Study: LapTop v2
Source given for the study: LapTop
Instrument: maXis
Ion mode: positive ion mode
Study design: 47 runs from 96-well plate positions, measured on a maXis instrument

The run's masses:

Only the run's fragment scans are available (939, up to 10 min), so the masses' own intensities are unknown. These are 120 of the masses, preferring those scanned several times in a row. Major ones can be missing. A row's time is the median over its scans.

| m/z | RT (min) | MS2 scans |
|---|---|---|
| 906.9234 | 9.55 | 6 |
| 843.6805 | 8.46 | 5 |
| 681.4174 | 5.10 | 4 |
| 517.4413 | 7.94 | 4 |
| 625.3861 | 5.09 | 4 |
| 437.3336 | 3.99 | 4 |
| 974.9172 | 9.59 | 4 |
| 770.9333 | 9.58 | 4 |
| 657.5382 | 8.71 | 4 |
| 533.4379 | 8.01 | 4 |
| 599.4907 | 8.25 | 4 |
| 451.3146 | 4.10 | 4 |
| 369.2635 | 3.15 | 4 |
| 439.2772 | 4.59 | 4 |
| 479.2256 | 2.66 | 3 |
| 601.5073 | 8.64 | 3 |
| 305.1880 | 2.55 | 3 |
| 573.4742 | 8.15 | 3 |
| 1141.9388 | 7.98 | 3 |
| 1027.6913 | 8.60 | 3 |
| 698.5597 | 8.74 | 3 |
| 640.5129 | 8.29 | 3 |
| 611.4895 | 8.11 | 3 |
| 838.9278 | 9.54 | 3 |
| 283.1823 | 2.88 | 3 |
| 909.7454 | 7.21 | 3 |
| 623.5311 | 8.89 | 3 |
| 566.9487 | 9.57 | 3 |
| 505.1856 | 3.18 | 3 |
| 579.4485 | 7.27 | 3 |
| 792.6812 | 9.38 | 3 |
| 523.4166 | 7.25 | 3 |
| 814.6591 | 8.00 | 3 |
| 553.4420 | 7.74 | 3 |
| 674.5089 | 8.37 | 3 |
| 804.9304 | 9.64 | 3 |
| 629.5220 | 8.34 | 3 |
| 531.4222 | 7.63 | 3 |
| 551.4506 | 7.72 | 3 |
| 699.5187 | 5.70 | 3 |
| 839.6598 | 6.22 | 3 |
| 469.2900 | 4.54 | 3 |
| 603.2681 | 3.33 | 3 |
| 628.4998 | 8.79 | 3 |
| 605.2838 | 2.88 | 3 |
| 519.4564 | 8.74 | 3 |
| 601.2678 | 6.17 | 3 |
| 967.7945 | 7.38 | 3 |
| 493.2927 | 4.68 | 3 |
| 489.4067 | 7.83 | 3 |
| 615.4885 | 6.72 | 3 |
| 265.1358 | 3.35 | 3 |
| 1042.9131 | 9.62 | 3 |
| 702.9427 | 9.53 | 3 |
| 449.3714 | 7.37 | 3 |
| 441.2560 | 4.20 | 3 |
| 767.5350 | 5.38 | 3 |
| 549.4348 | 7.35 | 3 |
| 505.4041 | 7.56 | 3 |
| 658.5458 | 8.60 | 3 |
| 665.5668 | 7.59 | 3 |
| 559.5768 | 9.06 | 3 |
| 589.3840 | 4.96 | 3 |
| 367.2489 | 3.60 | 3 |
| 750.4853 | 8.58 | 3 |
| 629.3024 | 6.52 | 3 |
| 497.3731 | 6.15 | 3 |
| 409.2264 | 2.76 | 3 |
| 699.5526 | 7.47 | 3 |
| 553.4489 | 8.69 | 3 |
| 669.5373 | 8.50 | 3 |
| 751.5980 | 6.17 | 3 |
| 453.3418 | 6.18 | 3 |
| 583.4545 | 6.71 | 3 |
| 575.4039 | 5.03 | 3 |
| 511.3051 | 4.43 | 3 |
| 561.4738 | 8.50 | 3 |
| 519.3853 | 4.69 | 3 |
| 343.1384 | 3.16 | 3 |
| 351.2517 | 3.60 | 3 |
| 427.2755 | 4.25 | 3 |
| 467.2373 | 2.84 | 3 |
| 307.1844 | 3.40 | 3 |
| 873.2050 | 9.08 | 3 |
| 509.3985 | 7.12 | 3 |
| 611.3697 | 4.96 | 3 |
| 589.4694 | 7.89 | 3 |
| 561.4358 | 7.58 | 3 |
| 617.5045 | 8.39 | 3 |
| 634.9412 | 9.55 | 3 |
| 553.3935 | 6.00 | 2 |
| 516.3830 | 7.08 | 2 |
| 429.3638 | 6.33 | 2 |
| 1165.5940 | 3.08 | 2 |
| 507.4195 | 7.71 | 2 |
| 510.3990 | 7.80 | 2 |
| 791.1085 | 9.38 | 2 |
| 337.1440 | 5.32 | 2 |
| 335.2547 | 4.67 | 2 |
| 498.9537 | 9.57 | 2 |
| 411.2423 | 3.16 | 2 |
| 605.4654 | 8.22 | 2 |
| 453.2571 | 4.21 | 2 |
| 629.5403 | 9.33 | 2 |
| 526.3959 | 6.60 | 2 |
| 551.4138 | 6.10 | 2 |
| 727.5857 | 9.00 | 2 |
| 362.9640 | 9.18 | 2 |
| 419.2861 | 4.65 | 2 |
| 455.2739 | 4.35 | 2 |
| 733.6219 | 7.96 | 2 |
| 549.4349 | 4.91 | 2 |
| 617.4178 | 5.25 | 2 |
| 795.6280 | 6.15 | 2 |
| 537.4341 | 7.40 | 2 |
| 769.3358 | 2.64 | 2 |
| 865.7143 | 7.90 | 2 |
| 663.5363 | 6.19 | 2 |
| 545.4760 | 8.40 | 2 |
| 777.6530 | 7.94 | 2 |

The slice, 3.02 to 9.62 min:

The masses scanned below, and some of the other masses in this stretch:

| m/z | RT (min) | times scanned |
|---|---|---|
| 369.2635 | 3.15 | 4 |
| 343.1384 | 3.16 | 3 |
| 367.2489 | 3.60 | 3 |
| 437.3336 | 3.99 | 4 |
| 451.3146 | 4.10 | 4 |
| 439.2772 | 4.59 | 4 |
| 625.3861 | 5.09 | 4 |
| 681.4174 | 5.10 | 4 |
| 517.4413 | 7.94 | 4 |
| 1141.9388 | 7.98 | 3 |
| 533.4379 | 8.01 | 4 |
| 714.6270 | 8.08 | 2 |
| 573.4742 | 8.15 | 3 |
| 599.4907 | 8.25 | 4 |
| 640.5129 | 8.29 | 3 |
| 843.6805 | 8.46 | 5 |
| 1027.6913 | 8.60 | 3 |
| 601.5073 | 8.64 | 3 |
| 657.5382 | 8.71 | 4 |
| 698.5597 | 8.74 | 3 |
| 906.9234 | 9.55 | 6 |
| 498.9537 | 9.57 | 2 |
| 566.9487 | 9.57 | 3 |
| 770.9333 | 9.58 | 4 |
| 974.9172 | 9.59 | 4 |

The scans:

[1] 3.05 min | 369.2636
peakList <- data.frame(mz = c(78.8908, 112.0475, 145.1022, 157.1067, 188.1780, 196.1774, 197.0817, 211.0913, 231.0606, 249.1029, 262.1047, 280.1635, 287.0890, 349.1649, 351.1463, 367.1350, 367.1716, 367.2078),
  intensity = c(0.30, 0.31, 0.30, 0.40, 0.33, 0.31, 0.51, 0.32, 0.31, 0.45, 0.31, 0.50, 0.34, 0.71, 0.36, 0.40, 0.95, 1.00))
Best ion formula, uncertain: C21H37O5+. Much of the strong signal is not assigned to this ion.

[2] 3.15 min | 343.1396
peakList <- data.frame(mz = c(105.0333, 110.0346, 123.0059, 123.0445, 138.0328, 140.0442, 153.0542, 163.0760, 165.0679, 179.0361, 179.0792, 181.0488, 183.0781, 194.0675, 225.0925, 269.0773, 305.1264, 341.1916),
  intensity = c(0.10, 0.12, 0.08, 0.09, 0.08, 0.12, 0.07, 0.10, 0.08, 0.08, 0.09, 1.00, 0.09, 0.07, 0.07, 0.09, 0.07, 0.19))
Likely formula C16H22O8 ([M+H]+, ion C16H23O8+). This scan alone may not settle the call.
Peak formulas, by exact mass:
  m/z 105.0333 C7H5O+
  m/z 123.0445 C7H7O2+
  m/z 153.0542 C8H9O3+
  m/z 163.0760 C10H11O2+
  m/z 181.0488 C9H9O4+

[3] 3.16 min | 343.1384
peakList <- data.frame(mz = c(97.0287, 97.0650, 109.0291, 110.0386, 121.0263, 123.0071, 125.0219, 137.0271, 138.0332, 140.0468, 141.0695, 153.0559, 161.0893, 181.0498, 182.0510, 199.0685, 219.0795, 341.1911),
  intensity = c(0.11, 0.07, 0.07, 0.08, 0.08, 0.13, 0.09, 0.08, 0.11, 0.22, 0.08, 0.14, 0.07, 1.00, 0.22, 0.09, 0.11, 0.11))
Best ion formula, uncertain: C16H23O8+. This scan alone may not settle the call.
Peak formulas, by exact mass:
  m/z 97.0287 C5H5O2+
  m/z 97.0650 C6H9O+
  m/z 109.0291 C6H5O2+
  m/z 140.0468 C7H8O3+•
  m/z 141.0695 C11H9+
  m/z 181.0498 C9H9O4+

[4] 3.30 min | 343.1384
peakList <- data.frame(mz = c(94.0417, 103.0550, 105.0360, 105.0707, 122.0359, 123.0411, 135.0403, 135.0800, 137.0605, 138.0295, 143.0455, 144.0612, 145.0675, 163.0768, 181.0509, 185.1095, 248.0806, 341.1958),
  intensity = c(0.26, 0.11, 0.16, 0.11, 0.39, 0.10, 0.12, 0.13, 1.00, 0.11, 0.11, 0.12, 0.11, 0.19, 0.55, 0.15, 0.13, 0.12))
Best ion formula, uncertain: C16H23O8+.
Peak formulas, by exact mass:
  m/z 94.0417 C6H6O+•
  m/z 103.0550 C8H7+
  m/z 105.0707 C8H9+
  m/z 122.0359 C7H6O2+•
  m/z 135.0800 C9H11O+
  m/z 137.0605 C8H9O2+

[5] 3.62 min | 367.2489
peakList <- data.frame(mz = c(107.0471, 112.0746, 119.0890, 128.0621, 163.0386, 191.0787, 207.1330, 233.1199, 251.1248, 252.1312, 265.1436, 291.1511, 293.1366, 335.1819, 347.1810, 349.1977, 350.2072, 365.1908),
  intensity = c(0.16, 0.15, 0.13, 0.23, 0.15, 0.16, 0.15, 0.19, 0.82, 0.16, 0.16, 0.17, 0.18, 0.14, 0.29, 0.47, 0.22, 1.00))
Best ion formula, uncertain: C21H35O5+. This spectrum alone may not be enough to confirm it. Much of the strong signal is not assigned to this ion.

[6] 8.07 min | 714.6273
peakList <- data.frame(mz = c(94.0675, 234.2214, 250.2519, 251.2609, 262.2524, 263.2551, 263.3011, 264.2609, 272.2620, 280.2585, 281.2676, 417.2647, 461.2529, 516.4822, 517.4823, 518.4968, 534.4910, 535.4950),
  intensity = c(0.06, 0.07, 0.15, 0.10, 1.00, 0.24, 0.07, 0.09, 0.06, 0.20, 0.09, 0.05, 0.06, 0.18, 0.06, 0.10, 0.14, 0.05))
Best ion formula, uncertain: C42H84NO7+. This spectrum alone may not be enough to confirm it.
Peak formulas, by exact mass:
  m/z 234.2214 C16H28N+
  m/z 250.2519 C17H32N+
  m/z 262.2524 C18H32N+
  m/z 517.4823 C31H65O5+

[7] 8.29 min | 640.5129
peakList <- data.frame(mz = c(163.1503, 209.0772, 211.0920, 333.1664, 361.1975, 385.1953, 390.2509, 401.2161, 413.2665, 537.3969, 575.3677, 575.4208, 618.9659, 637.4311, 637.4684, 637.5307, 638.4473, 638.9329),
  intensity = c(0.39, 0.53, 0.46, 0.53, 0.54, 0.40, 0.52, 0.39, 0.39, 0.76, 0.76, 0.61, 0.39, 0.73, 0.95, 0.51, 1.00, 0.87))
Best ion formula, uncertain: C37H70NO7+.

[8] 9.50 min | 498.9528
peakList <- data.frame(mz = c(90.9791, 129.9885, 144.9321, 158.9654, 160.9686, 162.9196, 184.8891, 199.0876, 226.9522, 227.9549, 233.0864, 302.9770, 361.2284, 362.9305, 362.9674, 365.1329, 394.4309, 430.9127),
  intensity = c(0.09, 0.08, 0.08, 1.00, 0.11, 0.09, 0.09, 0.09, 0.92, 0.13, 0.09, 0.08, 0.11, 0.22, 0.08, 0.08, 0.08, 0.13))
Reads as inorganic or metal-containing ion.

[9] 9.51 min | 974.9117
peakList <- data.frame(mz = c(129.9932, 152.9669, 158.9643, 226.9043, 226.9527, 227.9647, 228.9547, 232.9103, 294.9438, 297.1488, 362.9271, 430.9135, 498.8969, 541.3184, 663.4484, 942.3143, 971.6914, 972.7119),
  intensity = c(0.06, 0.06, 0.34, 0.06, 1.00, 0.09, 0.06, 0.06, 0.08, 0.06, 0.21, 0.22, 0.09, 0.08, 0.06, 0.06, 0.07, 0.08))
Best ion formula, uncertain: C62H120NO6+. Much of the strong signal is not assigned to this ion.

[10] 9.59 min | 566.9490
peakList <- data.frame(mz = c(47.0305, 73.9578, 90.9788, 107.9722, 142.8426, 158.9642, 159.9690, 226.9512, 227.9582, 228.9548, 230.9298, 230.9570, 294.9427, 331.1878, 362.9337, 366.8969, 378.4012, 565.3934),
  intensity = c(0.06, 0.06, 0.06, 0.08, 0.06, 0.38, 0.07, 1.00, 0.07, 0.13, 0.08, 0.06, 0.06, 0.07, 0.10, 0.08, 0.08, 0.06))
Reads as inorganic or metal-containing ion.

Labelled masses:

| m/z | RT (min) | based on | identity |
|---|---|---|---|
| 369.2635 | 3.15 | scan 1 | tentatively C21H37O5+ (the spectrum may be mixed) |
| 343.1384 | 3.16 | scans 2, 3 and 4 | probably C16H22O8 [M+H]+ |
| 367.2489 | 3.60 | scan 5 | tentatively C21H35O5+ (the spectrum may be mixed) |
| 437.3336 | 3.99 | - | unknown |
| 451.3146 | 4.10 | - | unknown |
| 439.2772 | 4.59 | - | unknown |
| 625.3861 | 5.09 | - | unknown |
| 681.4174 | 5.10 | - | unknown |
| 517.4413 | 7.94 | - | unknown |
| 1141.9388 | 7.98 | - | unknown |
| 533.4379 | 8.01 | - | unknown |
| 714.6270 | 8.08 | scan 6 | tentatively C42H84NO7+ |
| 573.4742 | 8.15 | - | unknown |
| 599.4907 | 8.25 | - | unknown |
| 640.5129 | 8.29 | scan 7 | tentatively C37H70NO7+ |
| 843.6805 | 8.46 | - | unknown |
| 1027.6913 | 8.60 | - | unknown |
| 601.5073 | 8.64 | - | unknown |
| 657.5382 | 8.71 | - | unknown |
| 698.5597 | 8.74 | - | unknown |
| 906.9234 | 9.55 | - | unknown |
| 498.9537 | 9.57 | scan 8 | probably an inorganic or metal-containing ion |
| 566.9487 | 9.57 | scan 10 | probably an inorganic or metal-containing ion |
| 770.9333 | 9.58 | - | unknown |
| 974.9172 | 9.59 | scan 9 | tentatively C62H120NO6+ (the spectrum may be mixed) |